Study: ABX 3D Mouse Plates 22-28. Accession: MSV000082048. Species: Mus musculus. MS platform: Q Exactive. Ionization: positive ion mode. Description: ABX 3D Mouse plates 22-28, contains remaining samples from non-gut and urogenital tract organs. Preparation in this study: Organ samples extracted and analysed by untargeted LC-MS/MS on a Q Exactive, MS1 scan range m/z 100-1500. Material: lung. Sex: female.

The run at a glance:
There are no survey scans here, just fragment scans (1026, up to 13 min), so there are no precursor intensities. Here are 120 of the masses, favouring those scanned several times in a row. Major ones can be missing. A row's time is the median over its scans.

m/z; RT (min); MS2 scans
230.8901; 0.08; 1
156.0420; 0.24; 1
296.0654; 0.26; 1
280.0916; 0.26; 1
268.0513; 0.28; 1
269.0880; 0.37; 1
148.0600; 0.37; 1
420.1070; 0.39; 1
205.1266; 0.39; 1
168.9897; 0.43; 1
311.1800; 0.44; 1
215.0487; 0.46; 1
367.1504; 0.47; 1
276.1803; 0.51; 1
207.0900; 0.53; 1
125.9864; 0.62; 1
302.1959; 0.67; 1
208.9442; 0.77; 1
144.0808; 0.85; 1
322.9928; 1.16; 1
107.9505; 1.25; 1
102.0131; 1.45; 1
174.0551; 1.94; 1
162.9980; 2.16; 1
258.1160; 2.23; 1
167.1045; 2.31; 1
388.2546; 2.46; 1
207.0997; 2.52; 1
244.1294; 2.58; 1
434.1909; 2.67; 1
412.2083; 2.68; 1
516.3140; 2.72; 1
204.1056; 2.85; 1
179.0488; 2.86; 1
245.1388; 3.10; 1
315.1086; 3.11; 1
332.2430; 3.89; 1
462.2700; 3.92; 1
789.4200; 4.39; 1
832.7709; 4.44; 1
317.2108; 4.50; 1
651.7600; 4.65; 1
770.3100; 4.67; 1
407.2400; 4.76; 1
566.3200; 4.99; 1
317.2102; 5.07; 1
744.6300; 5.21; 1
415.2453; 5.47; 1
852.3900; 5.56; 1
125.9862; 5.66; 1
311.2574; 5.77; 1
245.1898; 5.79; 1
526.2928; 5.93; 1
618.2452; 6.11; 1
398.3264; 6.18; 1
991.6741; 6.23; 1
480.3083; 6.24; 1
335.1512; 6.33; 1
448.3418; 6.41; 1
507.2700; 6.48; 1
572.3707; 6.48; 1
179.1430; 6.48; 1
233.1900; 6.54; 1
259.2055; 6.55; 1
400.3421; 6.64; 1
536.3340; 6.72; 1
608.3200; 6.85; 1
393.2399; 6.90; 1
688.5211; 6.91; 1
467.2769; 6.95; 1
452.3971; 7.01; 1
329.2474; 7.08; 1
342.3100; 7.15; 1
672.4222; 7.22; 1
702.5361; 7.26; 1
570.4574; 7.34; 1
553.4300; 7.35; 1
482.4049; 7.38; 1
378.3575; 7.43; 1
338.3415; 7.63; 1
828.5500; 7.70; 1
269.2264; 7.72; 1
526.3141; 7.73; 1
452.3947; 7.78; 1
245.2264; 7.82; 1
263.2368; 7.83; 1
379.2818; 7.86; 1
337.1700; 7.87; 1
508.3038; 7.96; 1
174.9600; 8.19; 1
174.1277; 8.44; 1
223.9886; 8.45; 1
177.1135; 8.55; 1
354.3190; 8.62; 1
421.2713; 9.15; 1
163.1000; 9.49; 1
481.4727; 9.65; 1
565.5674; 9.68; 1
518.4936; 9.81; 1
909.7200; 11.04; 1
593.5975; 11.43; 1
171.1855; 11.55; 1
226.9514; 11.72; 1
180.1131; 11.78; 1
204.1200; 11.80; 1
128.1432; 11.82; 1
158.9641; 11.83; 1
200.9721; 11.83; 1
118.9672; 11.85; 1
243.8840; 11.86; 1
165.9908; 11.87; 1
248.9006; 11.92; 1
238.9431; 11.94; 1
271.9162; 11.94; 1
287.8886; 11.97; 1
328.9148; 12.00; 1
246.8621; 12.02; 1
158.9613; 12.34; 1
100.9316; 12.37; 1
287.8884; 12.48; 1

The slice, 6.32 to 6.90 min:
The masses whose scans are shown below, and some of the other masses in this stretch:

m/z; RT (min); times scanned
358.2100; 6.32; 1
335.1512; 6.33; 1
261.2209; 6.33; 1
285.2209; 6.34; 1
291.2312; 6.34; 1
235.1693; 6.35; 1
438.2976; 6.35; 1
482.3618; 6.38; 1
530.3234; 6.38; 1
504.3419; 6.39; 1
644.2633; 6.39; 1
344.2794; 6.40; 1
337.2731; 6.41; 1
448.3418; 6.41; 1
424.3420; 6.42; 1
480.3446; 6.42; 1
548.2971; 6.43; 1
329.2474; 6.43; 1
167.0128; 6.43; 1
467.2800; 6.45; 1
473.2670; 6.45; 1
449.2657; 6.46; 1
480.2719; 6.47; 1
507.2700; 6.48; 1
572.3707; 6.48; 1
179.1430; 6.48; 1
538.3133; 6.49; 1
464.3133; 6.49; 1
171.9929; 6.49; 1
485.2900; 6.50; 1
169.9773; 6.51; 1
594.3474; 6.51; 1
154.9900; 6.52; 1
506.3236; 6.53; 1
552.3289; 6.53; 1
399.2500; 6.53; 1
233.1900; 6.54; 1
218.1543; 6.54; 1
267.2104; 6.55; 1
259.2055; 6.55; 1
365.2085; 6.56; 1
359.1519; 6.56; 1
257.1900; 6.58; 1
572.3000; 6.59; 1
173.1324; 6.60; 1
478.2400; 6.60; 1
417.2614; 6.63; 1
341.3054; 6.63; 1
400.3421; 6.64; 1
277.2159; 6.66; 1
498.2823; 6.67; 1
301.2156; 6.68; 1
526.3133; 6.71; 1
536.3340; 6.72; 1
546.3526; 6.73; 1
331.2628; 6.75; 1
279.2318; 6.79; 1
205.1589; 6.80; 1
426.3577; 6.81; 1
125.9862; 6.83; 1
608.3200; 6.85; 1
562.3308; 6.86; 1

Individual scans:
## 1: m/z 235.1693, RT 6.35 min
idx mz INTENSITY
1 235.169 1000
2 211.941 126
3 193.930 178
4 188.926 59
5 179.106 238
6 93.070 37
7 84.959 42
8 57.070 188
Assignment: Likely formula C15H22O2 ([M+H]+, ion C15H23O2+).
Structure candidates for C15H22O2 [M+H]+, most likely first: 3,5-Ditert-butyl-4-hydroxybenzaldehyde, CC(C)(C)c1cc(C=O)cc(C(C)(C)C)c1O, p=0.21; 3,5-Di-tert-butylsalicylaldehyde, CC(C)(C)c1cc(C=O)c(O)c(C(C)(C)C)c1, p=0.13; 3,5-Di-tert-butylbenzoic acid, CC(C)(C)c1cc(C(=O)O)cc(C(C)(C)C)c1, p=0.06; something else, p=0.60
Fragment ions: 57.070: C4H9+; 93.070: C7H9+; 179.106: C11H15O2+ (C4H8 lost); 235.169: C15H23O2+ precursor

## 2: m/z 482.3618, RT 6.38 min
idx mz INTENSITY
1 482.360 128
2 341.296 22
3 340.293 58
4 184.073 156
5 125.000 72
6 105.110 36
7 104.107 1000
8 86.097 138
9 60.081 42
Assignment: [M+H]+ of LPC O-16:0, C24H52NO6P; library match, given at the level the spectrum supports. Belongs to ether lysophosphatidylcholine.
Fragment ions: 60.081: C3H10N+; 86.097: C5H12N+; 104.107: C5H14NO+; 125.000: C2H6O4P+; 184.073: C5H15NO4P+; 482.360: C24H53NO6P+ precursor

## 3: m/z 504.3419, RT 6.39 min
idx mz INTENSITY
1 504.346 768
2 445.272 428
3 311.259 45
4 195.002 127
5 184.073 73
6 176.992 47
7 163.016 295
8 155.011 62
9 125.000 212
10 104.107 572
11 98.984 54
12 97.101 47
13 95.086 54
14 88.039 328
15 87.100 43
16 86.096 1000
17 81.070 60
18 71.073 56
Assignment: Appears at about the same time as scan 2, and together they fit one molecule, C24H52NO6P, as [M+H]+ there and [M+Na]+ here. Probably LPC O-16:0, C24H52NO6P, as [M+Na]+. This ion alone may not settle the call.
Fragment ions: 81.070: C6H9+; 86.096: C5H12N+; 88.039: C3H6NO2+; 95.086: C7H11+; 97.101: C7H13+; 104.107: C5H14NO+; 176.992: C3H7NaO5P+; 195.002: C3H9NaO6P+; 311.259: C19H35O3+; 504.346: C24H52NNaO6P+ precursor

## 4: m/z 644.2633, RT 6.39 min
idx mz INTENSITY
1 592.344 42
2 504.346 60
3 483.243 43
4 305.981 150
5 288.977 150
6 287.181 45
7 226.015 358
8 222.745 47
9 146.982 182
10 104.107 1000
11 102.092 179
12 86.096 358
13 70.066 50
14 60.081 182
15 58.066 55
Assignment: Small ions: 104.107 C5H14NO+, 102.092 C5H12NO+, 86.096 C5H12N+, 70.066 C4H8N+, 60.081 C3H10N+, 58.066 C3H8N+. Commonly read as 104.107 (choline), 86.096 (leucine or isoleucine immonium), though other structures fit.

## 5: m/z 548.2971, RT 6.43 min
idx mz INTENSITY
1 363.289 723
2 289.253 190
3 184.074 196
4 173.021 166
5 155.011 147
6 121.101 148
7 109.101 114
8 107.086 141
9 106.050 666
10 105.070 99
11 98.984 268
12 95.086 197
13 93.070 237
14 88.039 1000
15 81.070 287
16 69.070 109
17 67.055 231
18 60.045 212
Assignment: Tentatively the lipid LPS 20:3 (C26H46NO9P, [M+H]+).
Fragment ions: 60.045: C2H6NO+; 67.055: C5H7+; 69.070: C5H9+; 81.070: C6H9+; 88.039: C3H6NO2+; 93.070: C7H9+; 95.086: C7H11+; 98.984: H4O4P+; 105.070: C8H9+; 106.050: C3H8NO3+; 107.086: C8H11+; 109.101: C8H13+; 121.101: C9H13+; 155.011: C3H8O5P+; 173.021: C3H10O6P+; 184.074: C5H15NO4P+; 289.253: C20H33O+; 363.289: C23H39O3+

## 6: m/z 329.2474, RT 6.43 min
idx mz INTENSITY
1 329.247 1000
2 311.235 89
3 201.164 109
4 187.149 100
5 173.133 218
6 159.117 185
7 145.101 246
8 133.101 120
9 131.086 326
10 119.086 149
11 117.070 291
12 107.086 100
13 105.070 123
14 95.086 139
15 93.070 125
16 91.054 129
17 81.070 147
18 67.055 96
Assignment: Probably FA 22:5;O, C22H34O3, as [M+H-H2O]+.
Fragment ions: 67.055: C5H7+; 81.070: C6H9+; 91.054: C7H7+; 93.070: C7H9+; 95.086: C7H11+; 105.070: C8H9+; 107.086: C8H11+; 117.070: C9H9+; 119.086: C9H11+; 131.086: C10H11+; 133.101: C10H13+; 145.101: C11H13+; 159.117: C12H15+; 173.133: C13H17+; 187.149: C14H19+; 201.164: C15H21+; 329.247: C22H33O2+ precursor

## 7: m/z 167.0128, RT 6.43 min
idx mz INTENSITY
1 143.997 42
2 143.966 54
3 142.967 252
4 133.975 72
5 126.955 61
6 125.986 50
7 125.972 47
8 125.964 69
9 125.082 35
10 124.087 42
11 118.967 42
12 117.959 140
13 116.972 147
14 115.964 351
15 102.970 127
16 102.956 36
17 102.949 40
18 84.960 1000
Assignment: Likely inorganic or metal-containing ion.

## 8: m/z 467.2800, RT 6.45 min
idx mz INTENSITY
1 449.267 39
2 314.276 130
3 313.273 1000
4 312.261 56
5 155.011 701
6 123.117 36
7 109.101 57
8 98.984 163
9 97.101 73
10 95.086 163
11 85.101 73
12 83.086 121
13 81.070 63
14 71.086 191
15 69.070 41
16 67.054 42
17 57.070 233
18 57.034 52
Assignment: Small ions: 109.101 C8H13+, 97.101 C7H13+, 95.086 C7H11+, 85.101 C6H13+, 83.086 C6H11+, 81.070 C6H9+, 71.086 C5H11+, 57.070 C4H9+, 57.034 C3H5O+.

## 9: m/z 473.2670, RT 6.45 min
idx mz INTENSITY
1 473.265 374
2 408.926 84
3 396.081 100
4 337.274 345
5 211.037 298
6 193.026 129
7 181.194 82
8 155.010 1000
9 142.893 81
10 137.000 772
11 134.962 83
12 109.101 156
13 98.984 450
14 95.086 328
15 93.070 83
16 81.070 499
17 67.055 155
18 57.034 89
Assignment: Small ions: 109.101 C8H13+, 95.086 C7H11+, 93.070 C7H9+, 81.070 C6H9+, 67.055 C5H7+, 57.034 C3H5O+. Formula candidates: C24H42O7P+, score 0.21.

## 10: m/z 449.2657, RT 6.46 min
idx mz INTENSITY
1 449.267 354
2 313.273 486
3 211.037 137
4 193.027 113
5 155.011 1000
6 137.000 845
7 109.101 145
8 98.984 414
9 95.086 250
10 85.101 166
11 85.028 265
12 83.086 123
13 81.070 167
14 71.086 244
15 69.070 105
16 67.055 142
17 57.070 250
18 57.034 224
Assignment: Small ions: 109.101 C8H13+, 95.086 C7H11+, 85.101 C6H13+, 85.028 C4H5O2+, 83.086 C6H11+, 81.070 C6H9+, 71.086 C5H11+, 69.070 C5H9+, 67.055 C5H7+, 57.070 C4H9+, 57.034 C3H5O+. Formula candidates: C22H42O7P+, score 0.39.

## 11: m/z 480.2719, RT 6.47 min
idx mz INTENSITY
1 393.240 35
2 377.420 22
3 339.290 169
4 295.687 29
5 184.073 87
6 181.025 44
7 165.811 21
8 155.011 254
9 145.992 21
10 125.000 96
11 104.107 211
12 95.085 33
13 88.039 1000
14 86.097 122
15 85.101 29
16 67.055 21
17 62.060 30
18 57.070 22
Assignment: Best ion formula, uncertain: C22H43NO8P+.
Fragment ions: 86.097: C5H12N+; 88.039: C3H6NO2+; 104.107: C5H14NO+; 125.000: C2H6O4P+; 155.011: C3H8O5P+; 181.025: C5H10O5P+; 184.073: C5H15NO4P+; 339.290: C21H39O3+

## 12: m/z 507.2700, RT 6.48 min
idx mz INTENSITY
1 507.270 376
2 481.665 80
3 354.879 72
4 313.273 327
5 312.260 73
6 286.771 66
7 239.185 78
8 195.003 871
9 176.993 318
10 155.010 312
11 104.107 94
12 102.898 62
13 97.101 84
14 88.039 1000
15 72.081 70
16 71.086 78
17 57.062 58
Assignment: Composition C22H45NaO9P+; not identified further. Likely class: Glycerophospholipids. This scan alone may not settle the call.
Fragment ions: 71.086: C5H11+; 97.101: C7H13+; 176.993: C3H7NaO5P+; 195.003: C3H9NaO6P+; 313.273: C19H37O3+; 507.270: C22H45NaO9P+ precursor

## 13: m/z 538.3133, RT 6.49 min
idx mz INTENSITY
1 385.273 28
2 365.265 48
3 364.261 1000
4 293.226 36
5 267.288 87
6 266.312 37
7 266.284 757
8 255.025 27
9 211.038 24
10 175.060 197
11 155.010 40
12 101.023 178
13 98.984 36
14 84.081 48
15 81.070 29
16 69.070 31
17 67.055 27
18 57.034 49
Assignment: Tentatively the lipid PE O-20:2;O2 (C25H48NO9P, [M+H]+).
Fragment ions: 57.034: C3H5O+; 84.081: C5H10N+; 101.023: C4H5O3+; 155.010: C3H8O5P+; 175.060: C7H11O5+; 266.284: C18H36N+; 364.261: C18H39NO4P+

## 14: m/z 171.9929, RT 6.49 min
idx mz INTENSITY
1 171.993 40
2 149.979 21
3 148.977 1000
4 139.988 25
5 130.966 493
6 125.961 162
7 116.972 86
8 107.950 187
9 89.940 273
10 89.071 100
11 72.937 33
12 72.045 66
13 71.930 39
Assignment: Likely inorganic or metal-containing ion.

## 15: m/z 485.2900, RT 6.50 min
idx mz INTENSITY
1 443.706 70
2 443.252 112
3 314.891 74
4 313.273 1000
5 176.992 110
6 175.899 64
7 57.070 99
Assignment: Small ions: 57.070 C4H9+. Formula candidates: C29H41O6+, score 0.43.

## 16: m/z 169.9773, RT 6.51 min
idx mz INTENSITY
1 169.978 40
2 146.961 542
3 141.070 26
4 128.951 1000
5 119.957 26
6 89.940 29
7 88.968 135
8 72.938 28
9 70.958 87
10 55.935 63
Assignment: Likely inorganic or metal-containing ion.

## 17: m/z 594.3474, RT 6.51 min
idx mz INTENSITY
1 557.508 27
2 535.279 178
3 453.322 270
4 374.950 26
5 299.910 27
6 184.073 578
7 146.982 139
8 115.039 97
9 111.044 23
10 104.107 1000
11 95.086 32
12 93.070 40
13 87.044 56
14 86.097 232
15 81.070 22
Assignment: Small ions: 115.039 C5H7O3+, 104.107 C5H14NO+, 87.044 C4H7O2+, 86.097 C5H12N+. Commonly read as 104.107 (choline), though other structures fit.

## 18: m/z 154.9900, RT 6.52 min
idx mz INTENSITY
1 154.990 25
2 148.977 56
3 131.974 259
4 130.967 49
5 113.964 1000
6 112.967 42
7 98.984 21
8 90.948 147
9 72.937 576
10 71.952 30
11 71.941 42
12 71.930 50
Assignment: Likely inorganic or metal-containing ion.

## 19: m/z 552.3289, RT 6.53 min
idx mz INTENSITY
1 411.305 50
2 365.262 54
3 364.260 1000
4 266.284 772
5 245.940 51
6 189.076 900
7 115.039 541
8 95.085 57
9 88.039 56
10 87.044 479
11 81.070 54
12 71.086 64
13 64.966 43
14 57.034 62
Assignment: Best ion formula, uncertain: C26H51NO9P+.
Fragment ions: 57.034: C3H5O+; 71.086: C5H11+; 81.070: C6H9+; 87.044: C4H7O2+; 88.039: C3H6NO2+; 95.085: C7H11+; 115.039: C5H7O3+; 189.076: C8H13O5+; 266.284: C18H36N+; 364.260: C18H39NO4P+

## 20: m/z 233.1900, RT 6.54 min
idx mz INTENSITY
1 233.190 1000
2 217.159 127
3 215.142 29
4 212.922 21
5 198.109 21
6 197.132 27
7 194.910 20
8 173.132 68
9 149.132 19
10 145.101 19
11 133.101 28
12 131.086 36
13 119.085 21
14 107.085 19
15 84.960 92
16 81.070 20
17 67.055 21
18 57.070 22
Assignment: Best ion formula, uncertain: C16H25O+.
Fragment ions: 57.070: C4H9+; 67.055: C5H7+; 81.070: C6H9+; 107.085: C8H11+; 119.085: C9H11+; 131.086: C10H11+; 133.101: C10H13+; 145.101: C11H13+ (C5H12O lost); 149.132: C11H17+ (C5H8O lost); 173.132: C13H17+ (C3H8O lost); 217.159: C15H21O+ (CH4 lost); 233.190: C16H25O+ precursor

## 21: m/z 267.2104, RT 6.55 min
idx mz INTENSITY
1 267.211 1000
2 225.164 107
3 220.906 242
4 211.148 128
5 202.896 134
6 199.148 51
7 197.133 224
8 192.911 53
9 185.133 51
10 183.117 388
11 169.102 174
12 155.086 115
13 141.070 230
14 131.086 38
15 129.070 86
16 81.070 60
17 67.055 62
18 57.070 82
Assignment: Best ion formula, uncertain: C20H27+.
Fragment ions: 57.070: C4H9+; 67.055: C5H7+; 81.070: C6H9+; 129.070: C10H9+; 131.086: C10H11+; 141.070: C11H9+; 155.086: C12H11+; 169.102: C13H13+ (C7H14 lost); 183.117: C14H15+ (C6H12 lost); 185.133: C14H17+ (C6H10 lost); 197.133: C15H17+ (C5H10 lost); 199.148: C15H19+ (C5H8 lost); 211.148: C16H19+ (C4H8 lost); 225.164: C17H21+ (C3H6 lost); 267.211: C20H27+ precursor

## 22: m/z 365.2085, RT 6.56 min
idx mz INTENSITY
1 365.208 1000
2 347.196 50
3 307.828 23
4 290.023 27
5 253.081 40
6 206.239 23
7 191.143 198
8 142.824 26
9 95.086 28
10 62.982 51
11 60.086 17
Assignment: Best ion formula, uncertain: C22H30NaO3+. This scan alone may not settle the call.

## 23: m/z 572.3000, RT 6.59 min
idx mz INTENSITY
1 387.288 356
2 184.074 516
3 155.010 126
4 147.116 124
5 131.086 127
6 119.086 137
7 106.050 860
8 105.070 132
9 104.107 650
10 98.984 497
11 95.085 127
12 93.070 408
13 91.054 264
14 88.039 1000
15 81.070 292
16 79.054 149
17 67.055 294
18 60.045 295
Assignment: Tentatively the lipid LPS 22:5 (C28H46NO9P, [M+H]+).
Fragment ions: 60.045: C2H6NO+; 67.055: C5H7+; 79.054: C6H7+; 81.070: C6H9+; 88.039: C3H6NO2+; 91.054: C7H7+; 93.070: C7H9+; 95.085: C7H11+; 98.984: H4O4P+; 104.107: C5H14NO+; 105.070: C8H9+; 106.050: C3H8NO3+; 119.086: C9H11+; 131.086: C10H11+; 147.116: C11H15+; 155.010: C3H8O5P+; 184.074: C5H15NO4P+; 387.288: C25H39O3+

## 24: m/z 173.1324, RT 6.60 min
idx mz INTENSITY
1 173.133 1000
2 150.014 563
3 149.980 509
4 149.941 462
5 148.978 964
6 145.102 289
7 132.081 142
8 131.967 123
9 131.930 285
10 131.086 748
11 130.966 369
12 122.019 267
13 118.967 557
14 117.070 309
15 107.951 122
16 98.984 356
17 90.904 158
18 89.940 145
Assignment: Composition C13H17+; not identified further. This scan alone may not settle the call. Some main peaks are unassigned, so the spectrum may be mixed.

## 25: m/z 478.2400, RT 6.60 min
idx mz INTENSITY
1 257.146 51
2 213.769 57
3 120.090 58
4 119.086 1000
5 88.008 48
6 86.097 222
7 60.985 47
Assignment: Small ions: 119.086 C9H11+, 86.097 C5H12N+. Commonly read as 86.097 (leucine or isoleucine immonium), though other structures fit.

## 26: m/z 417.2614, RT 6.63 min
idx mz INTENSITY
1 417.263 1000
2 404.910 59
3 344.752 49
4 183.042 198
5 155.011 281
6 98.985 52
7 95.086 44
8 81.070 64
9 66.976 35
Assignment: Small ions: 95.086 C7H11+, 81.070 C6H9+. Formula candidates: C23H38NaO5+, score 0.18.

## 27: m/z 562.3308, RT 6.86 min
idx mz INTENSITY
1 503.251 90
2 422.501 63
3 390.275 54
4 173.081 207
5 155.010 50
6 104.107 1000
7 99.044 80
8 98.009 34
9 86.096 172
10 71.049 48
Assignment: Small ions: 104.107 C5H14NO+, 99.044 C5H7O2+, 86.096 C5H12N+. Commonly read as 104.107 (choline), 86.096 (leucine or isoleucine immonium), though other structures fit. Formula candidates: C31H49NO6P+, score 0.11.

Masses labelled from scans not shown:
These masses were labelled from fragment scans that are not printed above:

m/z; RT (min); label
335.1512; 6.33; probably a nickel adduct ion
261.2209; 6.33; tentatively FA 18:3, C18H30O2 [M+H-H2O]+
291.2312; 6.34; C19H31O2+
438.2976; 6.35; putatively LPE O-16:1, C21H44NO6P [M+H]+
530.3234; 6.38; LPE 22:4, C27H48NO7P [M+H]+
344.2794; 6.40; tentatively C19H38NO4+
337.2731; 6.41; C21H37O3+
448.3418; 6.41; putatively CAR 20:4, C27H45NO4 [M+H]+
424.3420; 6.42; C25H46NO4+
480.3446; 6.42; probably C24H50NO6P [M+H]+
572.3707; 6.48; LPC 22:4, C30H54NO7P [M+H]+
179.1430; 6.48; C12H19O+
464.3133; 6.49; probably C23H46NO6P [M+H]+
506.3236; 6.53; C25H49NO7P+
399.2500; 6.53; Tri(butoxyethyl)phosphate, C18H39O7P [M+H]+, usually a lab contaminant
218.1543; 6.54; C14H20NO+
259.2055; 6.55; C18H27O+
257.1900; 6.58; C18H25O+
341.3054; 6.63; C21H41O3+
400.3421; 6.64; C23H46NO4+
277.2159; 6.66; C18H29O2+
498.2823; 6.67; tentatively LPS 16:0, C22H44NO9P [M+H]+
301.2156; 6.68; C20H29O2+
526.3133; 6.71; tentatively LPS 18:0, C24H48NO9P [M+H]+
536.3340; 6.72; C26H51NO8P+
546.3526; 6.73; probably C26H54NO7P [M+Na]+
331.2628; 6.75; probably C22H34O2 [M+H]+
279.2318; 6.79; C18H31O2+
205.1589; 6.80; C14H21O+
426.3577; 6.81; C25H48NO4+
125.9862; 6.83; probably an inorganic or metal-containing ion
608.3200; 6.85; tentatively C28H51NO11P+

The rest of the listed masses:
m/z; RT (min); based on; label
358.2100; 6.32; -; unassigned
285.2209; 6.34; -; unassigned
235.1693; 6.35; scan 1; probably C15H22O2 [M+H]+
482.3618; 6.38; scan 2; putatively LPC O-16:0, C24H52NO6P [M+H]+
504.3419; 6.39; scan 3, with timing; probably [M+Na]+ of the molecule that gives 482.3618 (putatively LPC O-16:0)
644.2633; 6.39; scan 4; unassigned
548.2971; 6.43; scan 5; tentatively LPS 20:3, C26H46NO9P [M+H]+
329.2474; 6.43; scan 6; likely FA 22:5;O, C22H34O3 [M+H-H2O]+
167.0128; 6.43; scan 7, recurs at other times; probably an inorganic or metal-containing ion (perhaps background, or a peak's tail)
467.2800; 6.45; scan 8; unassigned
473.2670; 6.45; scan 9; unassigned
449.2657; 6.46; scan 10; unassigned
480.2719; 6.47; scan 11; tentatively C22H43NO8P+
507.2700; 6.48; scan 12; probably C22H45NaO9P+
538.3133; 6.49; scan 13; tentatively PE O-20:2;O2, C25H48NO9P [M+H]+
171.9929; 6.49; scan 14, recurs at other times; probably an inorganic or metal-containing ion (perhaps background, or a peak's tail)
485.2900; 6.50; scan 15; unassigned
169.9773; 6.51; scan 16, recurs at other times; probably an inorganic or metal-containing ion (perhaps background, or a peak's tail)
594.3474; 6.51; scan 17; unassigned
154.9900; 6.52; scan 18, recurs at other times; probably an inorganic or metal-containing ion (perhaps background, or a peak's tail)
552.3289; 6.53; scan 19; tentatively C26H51NO9P+
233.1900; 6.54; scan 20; tentatively C16H25O+
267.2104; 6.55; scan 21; tentatively C20H27+
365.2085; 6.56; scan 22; tentatively C22H30NaO3+
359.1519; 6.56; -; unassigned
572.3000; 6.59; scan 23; tentatively LPS 22:5, C28H46NO9P [M+H]+
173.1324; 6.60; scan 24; probably C13H17+ (the spectrum may be mixed)
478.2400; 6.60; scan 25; unassigned
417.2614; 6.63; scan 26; unassigned
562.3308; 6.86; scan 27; unassigned

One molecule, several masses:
- At 6.38 min, 2 masses probably come from one molecule, putatively LPC O-16:0 (C24H52NO6P): 482.3618 [M+H]+ and 504.3419 [M+Na]+.